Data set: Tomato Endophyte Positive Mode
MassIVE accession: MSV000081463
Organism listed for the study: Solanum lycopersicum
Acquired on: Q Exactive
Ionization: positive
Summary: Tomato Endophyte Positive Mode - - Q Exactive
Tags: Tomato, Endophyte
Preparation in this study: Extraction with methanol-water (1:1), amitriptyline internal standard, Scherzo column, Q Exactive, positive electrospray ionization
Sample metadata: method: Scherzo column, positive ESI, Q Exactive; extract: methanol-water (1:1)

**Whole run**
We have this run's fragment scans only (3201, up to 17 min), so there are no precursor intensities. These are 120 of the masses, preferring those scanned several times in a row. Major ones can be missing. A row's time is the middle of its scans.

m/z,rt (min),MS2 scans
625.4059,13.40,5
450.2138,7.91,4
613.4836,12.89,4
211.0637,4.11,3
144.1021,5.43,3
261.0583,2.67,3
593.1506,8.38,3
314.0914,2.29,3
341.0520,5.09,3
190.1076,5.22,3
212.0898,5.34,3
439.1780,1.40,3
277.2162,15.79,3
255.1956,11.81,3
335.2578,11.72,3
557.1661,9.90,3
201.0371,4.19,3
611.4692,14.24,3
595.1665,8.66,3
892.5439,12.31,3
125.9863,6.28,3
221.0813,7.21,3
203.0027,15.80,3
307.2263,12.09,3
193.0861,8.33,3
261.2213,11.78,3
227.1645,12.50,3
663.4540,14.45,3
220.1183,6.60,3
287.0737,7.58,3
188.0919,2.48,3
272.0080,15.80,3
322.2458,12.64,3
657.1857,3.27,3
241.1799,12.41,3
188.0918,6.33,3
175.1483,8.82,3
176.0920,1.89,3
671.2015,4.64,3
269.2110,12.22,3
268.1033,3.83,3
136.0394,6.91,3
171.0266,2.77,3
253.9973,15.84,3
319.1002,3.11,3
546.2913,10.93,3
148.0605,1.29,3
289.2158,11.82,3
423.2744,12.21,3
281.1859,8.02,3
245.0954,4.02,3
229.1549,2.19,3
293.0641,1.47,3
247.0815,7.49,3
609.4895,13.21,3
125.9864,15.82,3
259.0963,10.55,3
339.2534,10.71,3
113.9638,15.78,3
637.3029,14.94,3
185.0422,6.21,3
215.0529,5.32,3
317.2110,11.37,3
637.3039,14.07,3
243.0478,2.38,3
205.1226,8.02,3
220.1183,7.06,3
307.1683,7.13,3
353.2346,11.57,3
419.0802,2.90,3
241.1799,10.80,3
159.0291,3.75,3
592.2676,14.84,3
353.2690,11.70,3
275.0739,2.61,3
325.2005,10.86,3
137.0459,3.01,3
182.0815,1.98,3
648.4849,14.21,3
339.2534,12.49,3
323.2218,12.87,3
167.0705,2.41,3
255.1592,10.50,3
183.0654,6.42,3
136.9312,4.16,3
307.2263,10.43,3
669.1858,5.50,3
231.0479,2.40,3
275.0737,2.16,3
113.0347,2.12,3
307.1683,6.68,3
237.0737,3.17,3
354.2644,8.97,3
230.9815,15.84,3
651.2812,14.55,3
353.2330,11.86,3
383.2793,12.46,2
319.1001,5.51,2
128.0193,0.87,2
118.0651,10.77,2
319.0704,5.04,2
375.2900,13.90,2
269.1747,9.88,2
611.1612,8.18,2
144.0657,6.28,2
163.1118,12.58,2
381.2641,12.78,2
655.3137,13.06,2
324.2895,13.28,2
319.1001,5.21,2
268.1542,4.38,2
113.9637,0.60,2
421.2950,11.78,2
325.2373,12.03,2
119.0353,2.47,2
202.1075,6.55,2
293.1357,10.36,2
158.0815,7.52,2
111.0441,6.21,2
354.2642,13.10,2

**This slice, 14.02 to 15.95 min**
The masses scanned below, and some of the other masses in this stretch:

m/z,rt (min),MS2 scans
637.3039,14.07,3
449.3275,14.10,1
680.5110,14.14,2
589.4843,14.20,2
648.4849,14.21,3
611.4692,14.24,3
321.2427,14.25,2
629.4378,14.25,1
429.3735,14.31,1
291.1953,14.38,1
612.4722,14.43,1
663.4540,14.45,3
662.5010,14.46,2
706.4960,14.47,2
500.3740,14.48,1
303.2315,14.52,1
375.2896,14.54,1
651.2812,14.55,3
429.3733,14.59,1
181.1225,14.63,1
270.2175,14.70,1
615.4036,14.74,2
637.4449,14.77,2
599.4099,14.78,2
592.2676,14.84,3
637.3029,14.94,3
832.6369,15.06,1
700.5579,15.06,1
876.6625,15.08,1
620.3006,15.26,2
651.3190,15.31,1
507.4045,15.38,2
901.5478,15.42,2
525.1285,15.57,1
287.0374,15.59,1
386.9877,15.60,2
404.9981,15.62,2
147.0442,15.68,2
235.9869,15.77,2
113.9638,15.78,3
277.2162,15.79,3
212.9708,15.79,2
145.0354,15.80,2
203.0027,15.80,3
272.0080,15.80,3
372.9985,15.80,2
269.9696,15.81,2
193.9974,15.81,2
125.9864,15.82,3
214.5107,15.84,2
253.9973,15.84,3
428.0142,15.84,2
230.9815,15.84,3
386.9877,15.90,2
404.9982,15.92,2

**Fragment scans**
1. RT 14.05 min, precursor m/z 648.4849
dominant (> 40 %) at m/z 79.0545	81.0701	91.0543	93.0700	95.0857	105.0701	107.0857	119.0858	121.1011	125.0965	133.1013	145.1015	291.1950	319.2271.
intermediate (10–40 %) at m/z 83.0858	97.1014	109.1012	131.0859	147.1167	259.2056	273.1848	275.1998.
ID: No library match. Formula candidates: C38H66NO7+, score 0.72. Assuming C38H66NO7+: fragment formulas: 319.2271 C20H31O3+, 291.1950 C18H27O3+, 275.1998 C18H27O2+, 273.1848 C18H25O2+, 259.2056 C18H27O+, 147.1167 C11H15+, 145.1015 C11H13+, 133.1013 C10H13+, 131.0859 C10H11+, 125.0965 C8H13O+, 119.0858 C9H11+, 109.1012 C8H13+, 107.0857 C8H11+, 105.0701 C8H9+, 97.1014 C7H13+, 95.0857 C7H11+, 93.0700 C7H9+, 91.0543 C7H7+, 83.0858 C6H11+, 81.0701 C6H9+, 79.0545 C6H7+.

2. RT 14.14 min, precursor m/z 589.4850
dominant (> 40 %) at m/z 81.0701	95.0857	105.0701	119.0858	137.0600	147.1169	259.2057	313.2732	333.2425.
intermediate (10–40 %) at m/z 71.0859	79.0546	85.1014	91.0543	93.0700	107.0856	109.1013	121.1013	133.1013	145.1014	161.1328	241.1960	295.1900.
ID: Likely formula C37H64O5 ([M+H]+, ion C37H65O5+). A better scan would help confirm this.
Peak formulas, by exact mass:
  333.2425 = C21H33O3+
  313.2732 = C19H37O3+
  295.1900 = C17H27O4+
  259.2057 = C18H27O+
  241.1960 = C18H25+
  161.1328 = C12H17+
  147.1169 = C11H15+
  145.1014 = C11H13+
  137.0600 = C8H9O2+
  133.1013 = C10H13+
  119.0858 = C9H11+
  109.1013 = C8H13+
  107.0856 = C8H11+
  105.0701 = C8H9+
  95.0857 = C7H11+
  93.0700 = C7H9+
  91.0543 = C7H7+
  85.1014 = C6H13+
  81.0701 = C6H9+
  79.0546 = C6H7+
  71.0859 = C5H11+

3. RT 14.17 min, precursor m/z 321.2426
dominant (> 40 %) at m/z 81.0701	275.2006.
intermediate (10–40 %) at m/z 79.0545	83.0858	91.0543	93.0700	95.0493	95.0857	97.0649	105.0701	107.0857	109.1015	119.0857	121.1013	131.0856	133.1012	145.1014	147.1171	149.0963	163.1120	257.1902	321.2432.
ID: Composition C20H33O3+; not identified further.
Peak formulas, by exact mass:
  321.2432 = precursor
  275.2006 = C18H27O2+ loss of C2H6O
  257.1902 = C18H25O+
  163.1120 = C11H15O+
  149.0963 = C10H13O+
  147.1171 = C11H15+
  145.1014 = C11H13+
  133.1012 = C10H13+
  131.0856 = C10H11+
  119.0857 = C9H11+
  109.1015 = C8H13+
  107.0857 = C8H11+
  105.0701 = C8H9+
  97.0649 = C6H9O+
  95.0857 = C7H11+
  95.0493 = C6H7O+
  93.0700 = C7H9+
  91.0543 = C7H7+
  83.0858 = C6H11+
  81.0701 = C6H9+
  79.0545 = C6H7+

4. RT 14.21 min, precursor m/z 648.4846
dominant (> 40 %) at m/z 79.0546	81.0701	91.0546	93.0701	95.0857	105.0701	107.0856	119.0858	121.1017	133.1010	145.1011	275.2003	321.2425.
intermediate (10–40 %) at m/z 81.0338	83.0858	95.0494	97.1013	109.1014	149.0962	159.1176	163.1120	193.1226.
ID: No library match. Formula candidates: C38H66NO7+, score 0.78. Assuming C38H66NO7+: assigned product ions: 321.2425 C20H33O3+, 275.2003 C18H27O2+, 193.1226 C12H17O2+, 163.1120 C11H15O+, 159.1176 C12H15+, 149.0962 C10H13O+, 145.1011 C11H13+, 133.1010 C10H13+, 119.0858 C9H11+, 109.1014 C8H13+, 107.0856 C8H11+, 105.0701 C8H9+, 97.1013 C7H13+, 95.0857 C7H11+, 95.0494 C6H7O+, 93.0701 C7H9+, 91.0546 C7H7+, 83.0858 C6H11+, 81.0701 C6H9+, 81.0338 C5H5O+, 79.0546 C6H7+.

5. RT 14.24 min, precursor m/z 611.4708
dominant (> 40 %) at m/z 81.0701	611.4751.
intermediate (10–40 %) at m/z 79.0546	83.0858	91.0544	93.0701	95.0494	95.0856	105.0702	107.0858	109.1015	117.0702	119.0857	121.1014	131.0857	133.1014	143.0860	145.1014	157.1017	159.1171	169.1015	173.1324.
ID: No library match. Formula candidates: C32H67O10+, score 0.32; C36H67O5S+, score 0.15; C38H64N2O2P+, score 0.13. Small ions: 173.1324 C13H17+, 169.1015 C13H13+, 159.1171 C12H15+, 157.1017 C12H13+, 145.1014 C11H13+, 143.0860 C11H11+, 133.1014 C10H13+, 131.0857 C10H11+, 119.0857 C9H11+, 117.0702 C9H9+, 109.1015 C8H13+, 107.0858 C8H11+, 105.0702 C8H9+, 95.0856 C7H11+, 95.0494 C6H7O+, 93.0701 C7H9+, 91.0544 C7H7+, 83.0858 C6H11+, 81.0701 C6H9+, 79.0546 C6H7+. Often a marker: 91.0544 (benzyl or tropylium); isomers are possible.

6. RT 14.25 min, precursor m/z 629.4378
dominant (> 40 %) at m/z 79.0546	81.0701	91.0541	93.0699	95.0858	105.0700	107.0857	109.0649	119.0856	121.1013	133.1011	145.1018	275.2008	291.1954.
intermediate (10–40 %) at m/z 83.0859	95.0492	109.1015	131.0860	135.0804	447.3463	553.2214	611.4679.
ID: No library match. Formula candidates: C33H61N2O9+, score 0.38. Small ions: 145.1018 C11H13+, 135.0804 C9H11O+, 133.1011 C10H13+, 131.0860 C10H11+, 119.0856 C9H11+, 109.1015 C8H13+, 109.0649 C7H9O+, 107.0857 C8H11+, 105.0700 C8H9+, 95.0858 C7H11+, 95.0492 C6H7O+, 93.0699 C7H9+, 91.0541 C7H7+, 83.0859 C6H11+, 81.0701 C6H9+, 79.0546 C6H7+. Often a marker: 91.0541 (benzyl or tropylium); isomers are possible.

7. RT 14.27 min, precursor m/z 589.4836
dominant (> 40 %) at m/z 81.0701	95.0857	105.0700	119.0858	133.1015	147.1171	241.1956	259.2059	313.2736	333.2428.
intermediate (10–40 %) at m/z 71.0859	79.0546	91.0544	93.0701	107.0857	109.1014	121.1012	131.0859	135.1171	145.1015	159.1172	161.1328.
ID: Likely formula C37H64O5 ([M+H]+, ion C37H65O5+). Likely class: Glycerolipids.
Peak formulas, by exact mass:
  333.2428 = C21H33O3+
  313.2736 = C19H37O3+
  259.2059 = C18H27O+
  241.1956 = C18H25+
  161.1328 = C12H17+
  159.1172 = C12H15+
  147.1171 = C11H15+
  145.1015 = C11H13+
  135.1171 = C10H15+
  133.1015 = C10H13+
  131.0859 = C10H11+
  119.0858 = C9H11+
  109.1014 = C8H13+
  107.0857 = C8H11+
  105.0700 = C8H9+
  95.0857 = C7H11+
  93.0701 = C7H9+
  91.0544 = C7H7+
  81.0701 = C6H9+
  79.0546 = C6H7+
  71.0859 = C5H11+

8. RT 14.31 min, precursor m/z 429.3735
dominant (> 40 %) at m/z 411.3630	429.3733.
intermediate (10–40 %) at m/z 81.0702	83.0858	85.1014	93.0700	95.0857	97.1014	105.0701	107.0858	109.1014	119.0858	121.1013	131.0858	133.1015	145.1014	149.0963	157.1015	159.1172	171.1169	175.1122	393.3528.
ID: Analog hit: cholestan-6-oxo-3,5-diol (LMST01010126) | CC(C)CCCC(C)C1CCC2C3CC(=O)C4(O)CC(O)CCC4(C)C3CCC12C | [M+H-H2O]+ | delta +28.0313 | +C2H4. Ion formula C29H49O2+. The formula is firmer than the structure.
Peak formulas, by exact mass:
  429.3733 = precursor
  411.3630 = C29H47O+ loss of H2O
  393.3528 = C29H45+ loss of 2 H2O
  175.1122 = C12H15O+
  171.1169 = C13H15+
  159.1172 = C12H15+
  157.1015 = C12H13+
  149.0963 = C10H13O+
  145.1014 = C11H13+
  133.1015 = C10H13+
  131.0858 = C10H11+
  119.0858 = C9H11+
  109.1014 = C8H13+
  107.0858 = C8H11+
  105.0701 = C8H9+
  97.1014 = C7H13+
  95.0857 = C7H11+
  93.0700 = C7H9+
  85.1014 = C6H13+
  83.0858 = C6H11+
  81.0702 = C6H9+

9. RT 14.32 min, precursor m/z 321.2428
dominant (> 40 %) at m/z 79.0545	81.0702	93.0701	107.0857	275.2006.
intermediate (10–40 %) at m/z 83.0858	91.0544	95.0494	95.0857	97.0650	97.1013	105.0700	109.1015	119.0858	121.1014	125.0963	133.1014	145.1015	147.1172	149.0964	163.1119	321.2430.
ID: Composition C20H33O3+; not identified further.
Peak formulas, by exact mass:
  321.2430 = precursor
  275.2006 = C18H27O2+ loss of C2H6O
  163.1119 = C11H15O+
  149.0964 = C10H13O+
  147.1172 = C11H15+
  145.1015 = C11H13+
  133.1014 = C10H13+
  125.0963 = C8H13O+
  119.0858 = C9H11+
  109.1015 = C8H13+
  107.0857 = C8H11+
  105.0700 = C8H9+
  97.1013 = C7H13+
  97.0650 = C6H9O+
  95.0857 = C7H11+
  95.0494 = C6H7O+
  93.0701 = C7H9+
  91.0544 = C7H7+
  83.0858 = C6H11+
  81.0702 = C6H9+
  79.0545 = C6H7+

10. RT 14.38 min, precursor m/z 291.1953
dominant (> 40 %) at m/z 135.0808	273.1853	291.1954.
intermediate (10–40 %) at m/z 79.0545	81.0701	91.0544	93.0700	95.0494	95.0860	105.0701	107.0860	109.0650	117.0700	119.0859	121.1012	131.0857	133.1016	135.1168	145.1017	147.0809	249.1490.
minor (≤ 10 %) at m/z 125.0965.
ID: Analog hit: 8-[3-oxo-2-[(E)-pent-2-enyl]cyclopenten-1-yl]octanoic acid | CCC=CCC1=C(CCCCCCCC(=O)O)CCC1=O | [M+H]+ | delta -2.0157 | -H2. Ion C18H27O3+, neutral C18H26O3. Most simply two fewer hydrogens (one more ring or double bond), position undetermined. The link is tentative.
Peak formulas, by exact mass:
  291.1954 = precursor
  273.1853 = C18H25O2+ loss of H2O
  147.0809 = C10H11O+
  145.1017 = C11H13+
  135.1168 = C10H15+
  135.0808 = C9H11O+
  133.1016 = C10H13+
  131.0857 = C10H11+
  119.0859 = C9H11+
  117.0700 = C9H9+
  109.0650 = C7H9O+
  107.0860 = C8H11+
  105.0701 = C8H9+
  95.0860 = C7H11+
  95.0494 = C6H7O+
  93.0700 = C7H9+
  91.0544 = C7H7+
  81.0701 = C6H9+
  79.0545 = C6H7+

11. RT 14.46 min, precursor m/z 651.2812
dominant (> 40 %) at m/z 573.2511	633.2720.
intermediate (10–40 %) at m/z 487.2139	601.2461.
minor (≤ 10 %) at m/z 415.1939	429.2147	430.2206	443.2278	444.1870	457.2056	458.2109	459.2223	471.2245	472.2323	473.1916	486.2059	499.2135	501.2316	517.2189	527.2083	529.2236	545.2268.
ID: Likely formula C37H38N4O7 ([M+H]+, ion C37H39N4O7+). Likely class: Tetrapyrroles and derivatives.
Peak formulas, by exact mass:
  633.2720 = C37H37N4O6+ loss of H2O
  601.2461 = C36H33N4O5+
  573.2511 = C35H33N4O4+ loss of C2H6O3
  545.2268 = C31H33N2O7+
  486.2059 = C33H28NO3+
  471.2245 = C24H31N4O6+
  429.2147 = C22H29N4O5+

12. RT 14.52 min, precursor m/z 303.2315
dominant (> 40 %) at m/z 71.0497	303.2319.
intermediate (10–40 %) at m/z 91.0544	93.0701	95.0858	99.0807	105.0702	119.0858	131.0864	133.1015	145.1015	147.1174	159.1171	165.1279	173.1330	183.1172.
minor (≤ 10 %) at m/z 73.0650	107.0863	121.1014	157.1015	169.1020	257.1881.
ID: Best ion formula, uncertain: C20H31O2+.
Peak formulas, by exact mass:
  303.2319 = precursor
  173.1330 = C13H17+
  165.1279 = C11H17O+
  159.1171 = C12H15+
  157.1015 = C12H13+
  147.1174 = C11H15+
  145.1015 = C11H13+
  133.1015 = C10H13+
  131.0864 = C10H11+
  119.0858 = C9H11+
  107.0863 = C8H11+
  105.0702 = C8H9+
  99.0807 = C6H11O+
  95.0858 = C7H11+
  93.0701 = C7H9+
  91.0544 = C7H7+
  73.0650 = C4H9O+
  71.0497 = C4H7O+

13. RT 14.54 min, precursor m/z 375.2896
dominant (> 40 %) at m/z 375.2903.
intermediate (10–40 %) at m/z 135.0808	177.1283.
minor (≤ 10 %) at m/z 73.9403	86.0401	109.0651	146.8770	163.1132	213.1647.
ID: Composition C24H39O3+; not identified further.
Structure candidates for C24H38O3 [M+H]+, most likely first:
  CCC=CCC=CCC=CCC=CCC=CCCCCOC(CC)C(=O)O (16%)
  something else (84%)
Peak formulas, by exact mass:
  375.2903 = precursor
  213.1647 = C16H21+
  177.1283 = C12H17O+
  135.0808 = C9H11O+
  109.0651 = C7H9O+

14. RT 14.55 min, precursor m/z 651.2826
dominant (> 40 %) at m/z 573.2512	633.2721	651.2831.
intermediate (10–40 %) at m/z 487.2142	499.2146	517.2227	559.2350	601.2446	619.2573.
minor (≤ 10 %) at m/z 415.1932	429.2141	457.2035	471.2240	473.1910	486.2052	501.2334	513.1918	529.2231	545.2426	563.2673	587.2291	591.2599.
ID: Likely formula C37H38N4O7 ([M+H]+, ion C37H39N4O7+). Likely class: Tetrapyrroles and derivatives.
Peak formulas, by exact mass:
  651.2831 = precursor
  633.2721 = C37H37N4O6+ loss of H2O
  619.2573 = C36H35N4O6+ loss of CH4O
  601.2446 = C36H33N4O5+
  591.2599 = C35H35N4O5+ loss of C2H4O2
  587.2291 = C35H31N4O5+
  573.2512 = C35H33N4O4+ loss of C2H6O3
  563.2673 = C34H35N4O4+ loss of C3H4O3
  559.2350 = C34H31N4O4+ loss of C3H8O3
  513.1918 = C31H29O7+
  501.2334 = C25H33N4O7+
  499.2146 = C32H27N4O2+
  471.2240 = C24H31N4O6+
  429.2141 = C22H29N4O5+
  415.1932 = C28H23N4+

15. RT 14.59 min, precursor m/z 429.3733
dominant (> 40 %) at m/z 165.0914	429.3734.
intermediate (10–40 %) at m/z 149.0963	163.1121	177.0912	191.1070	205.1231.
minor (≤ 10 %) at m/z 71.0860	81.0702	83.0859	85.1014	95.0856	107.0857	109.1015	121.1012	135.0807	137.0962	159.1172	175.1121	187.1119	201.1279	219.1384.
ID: Composition C29H49O2+; not identified further. Likely class: Prenol lipids.
Peak formulas, by exact mass:
  429.3734 = precursor
  219.1384 = C14H19O2+
  205.1231 = C13H17O2+
  191.1070 = C12H15O2+
  177.0912 = C11H13O2+
  175.1121 = C12H15O+
  165.0914 = C10H13O2+
  163.1121 = C11H15O+
  149.0963 = C10H13O+
  137.0962 = C9H13O+
  135.0807 = C9H11O+
  109.1015 = C8H13+
  95.0856 = C7H11+
  85.1014 = C6H13+
  81.0702 = C6H9+
  71.0860 = C5H11+

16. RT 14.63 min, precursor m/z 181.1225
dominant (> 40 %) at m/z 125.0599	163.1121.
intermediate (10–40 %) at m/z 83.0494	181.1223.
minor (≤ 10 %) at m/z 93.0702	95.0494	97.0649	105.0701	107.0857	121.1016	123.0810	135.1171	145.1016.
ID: Likely formula C11H16O2 ([M+H]+, ion C11H17O2+).
Structure candidates for C11H16O2 [M+H]+, most likely first:
  3-methyl-1-(7-oxabicyclo[2.2.1]heptan-2-yl)but-2-en-1-one, CC(C)=CC(=O)C1CC2CCC1O2 (10%)
  2,2-dimethyl-5,6,7,8-tetrahydro-3H-chromen-4-one, CC1(C)CC(=O)C2=C(CCCC2)O1 (6%)
  CC(C)=CC(=O)CC1CCCC1=O (in silico) (3%)
  something else (81%)
Peak formulas, by exact mass:
  181.1223 = precursor
  163.1121 = C11H15O+ loss of H2O
  145.1016 = C11H13+ loss of 2 H2O
  135.1171 = C10H15+ loss of CH2O2
  125.0599 = C7H9O2+ loss of C4H8
  123.0810 = C8H11O+ loss of C3H6O
  107.0857 = C8H11+ loss of C3H6O2
  97.0649 = C6H9O+ loss of C5H8O
  95.0494 = C6H7O+ loss of C5H10O
  93.0702 = C7H9+ loss of C4H8O2
  83.0494 = C5H7O+ loss of C6H10O

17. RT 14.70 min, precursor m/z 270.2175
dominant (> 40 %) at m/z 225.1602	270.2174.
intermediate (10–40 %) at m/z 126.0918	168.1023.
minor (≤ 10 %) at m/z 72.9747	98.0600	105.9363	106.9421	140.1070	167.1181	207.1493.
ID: Likely formula C14H27N3O2 ([M+H]+, ion C14H28N3O2+).
Peak formulas, by exact mass:
  270.2174 = precursor
  225.1602 = C12H21N2O2+ loss of C2H7N
  207.1493 = C12H19N2O+
  168.1023 = C9H14NO2+
  140.1070 = C8H14NO+
  126.0918 = C7H12NO+
  98.0600 = C5H8NO+

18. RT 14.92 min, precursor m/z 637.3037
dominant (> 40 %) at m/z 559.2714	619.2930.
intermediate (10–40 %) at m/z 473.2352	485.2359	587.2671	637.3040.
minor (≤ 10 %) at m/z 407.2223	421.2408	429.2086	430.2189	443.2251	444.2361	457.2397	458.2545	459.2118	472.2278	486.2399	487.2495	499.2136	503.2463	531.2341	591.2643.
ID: Likely formula C37H40N4O6 ([M+H]+, ion C37H41N4O6+). Likely class: Tetrapyrroles and derivatives.
Peak formulas, by exact mass:
  637.3040 = precursor
  619.2930 = C37H39N4O5+ loss of H2O
  587.2671 = C36H35N4O4+
  559.2714 = C35H35N4O3+ loss of C2H6O3
  473.2352 = C31H29N4O+
  472.2278 = C33H30NO2+

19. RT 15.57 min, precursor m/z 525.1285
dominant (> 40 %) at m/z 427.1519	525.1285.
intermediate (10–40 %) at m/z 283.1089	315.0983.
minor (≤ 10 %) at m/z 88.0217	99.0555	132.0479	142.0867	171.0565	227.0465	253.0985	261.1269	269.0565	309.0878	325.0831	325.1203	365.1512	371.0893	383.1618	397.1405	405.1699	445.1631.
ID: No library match. Formula: undetermined. Precursor loses HPO3 to 445.1631, H3PO4 to 427.1519. Small ions: 142.0867 C7H12NO2+, 99.0555 C4H7N2O+.

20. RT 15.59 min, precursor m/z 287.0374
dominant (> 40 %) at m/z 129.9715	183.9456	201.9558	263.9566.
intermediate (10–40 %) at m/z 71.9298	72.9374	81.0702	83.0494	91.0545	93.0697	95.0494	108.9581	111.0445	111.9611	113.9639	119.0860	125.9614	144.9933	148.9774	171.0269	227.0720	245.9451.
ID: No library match. Formula: undetermined. Small ions: 91.0545 C7H7+, 83.0494 C5H7O+, 81.0702 C6H9+.

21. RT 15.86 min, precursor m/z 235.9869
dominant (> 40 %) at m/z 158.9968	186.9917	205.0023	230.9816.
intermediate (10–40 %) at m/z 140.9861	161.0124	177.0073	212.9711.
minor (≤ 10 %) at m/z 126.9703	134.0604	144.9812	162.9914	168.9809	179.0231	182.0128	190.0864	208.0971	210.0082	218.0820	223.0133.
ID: Reads as metal adduct ion.

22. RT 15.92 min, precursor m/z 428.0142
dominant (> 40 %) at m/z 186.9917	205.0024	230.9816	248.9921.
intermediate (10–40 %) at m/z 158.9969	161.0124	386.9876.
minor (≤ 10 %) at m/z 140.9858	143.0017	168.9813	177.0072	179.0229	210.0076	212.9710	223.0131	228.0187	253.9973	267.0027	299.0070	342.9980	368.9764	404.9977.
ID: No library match. Formula: undetermined.

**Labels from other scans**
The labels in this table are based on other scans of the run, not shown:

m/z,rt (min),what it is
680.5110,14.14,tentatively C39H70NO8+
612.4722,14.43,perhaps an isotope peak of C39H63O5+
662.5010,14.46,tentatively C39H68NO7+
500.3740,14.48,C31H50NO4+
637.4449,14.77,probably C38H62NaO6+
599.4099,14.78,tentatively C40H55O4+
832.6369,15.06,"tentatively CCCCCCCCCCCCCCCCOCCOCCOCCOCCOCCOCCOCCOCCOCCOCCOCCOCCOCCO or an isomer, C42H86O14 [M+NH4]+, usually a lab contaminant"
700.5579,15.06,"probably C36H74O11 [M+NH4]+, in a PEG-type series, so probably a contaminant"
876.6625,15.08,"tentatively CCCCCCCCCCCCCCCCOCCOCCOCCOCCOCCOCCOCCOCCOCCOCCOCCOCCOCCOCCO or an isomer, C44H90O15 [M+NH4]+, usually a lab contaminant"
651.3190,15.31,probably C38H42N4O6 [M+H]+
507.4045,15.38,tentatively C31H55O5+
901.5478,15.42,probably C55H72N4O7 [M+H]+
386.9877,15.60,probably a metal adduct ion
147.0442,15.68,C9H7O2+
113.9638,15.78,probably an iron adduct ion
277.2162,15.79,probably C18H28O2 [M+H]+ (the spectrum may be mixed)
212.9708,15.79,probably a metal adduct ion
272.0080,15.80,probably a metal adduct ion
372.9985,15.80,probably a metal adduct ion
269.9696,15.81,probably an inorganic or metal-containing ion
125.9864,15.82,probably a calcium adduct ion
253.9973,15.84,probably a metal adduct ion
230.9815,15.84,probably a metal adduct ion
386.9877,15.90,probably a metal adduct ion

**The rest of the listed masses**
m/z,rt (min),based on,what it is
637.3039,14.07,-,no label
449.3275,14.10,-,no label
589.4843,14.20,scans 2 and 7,probably C37H64O5 [M+H]+
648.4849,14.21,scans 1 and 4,no label
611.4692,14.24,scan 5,no label
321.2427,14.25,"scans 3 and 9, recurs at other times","C20H33O3+ (perhaps background, or a peak's tail)"
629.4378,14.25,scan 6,no label
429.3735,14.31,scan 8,C29H49O2+
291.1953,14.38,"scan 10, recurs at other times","probably C18H26O3 [M+H]+ (perhaps background, or a peak's tail)"
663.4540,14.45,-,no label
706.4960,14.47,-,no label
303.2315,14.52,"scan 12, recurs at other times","tentatively C20H31O2+ (perhaps background, or a peak's tail)"
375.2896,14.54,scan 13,C24H39O3+
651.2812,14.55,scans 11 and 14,probably C37H38N4O7 [M+H]+
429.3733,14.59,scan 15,C29H49O2+
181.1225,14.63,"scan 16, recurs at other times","probably C11H16O2 [M+H]+ (perhaps background, or a peak's tail)"
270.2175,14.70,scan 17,probably C14H27N3O2 [M+H]+
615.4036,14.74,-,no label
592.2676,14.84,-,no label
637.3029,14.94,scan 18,probably C37H40N4O6 [M+H]+
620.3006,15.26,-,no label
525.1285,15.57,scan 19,no label
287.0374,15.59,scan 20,no label
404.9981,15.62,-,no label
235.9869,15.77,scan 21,probably a metal adduct ion
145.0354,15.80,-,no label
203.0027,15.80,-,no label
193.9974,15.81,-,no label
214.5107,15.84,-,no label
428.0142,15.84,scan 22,no label
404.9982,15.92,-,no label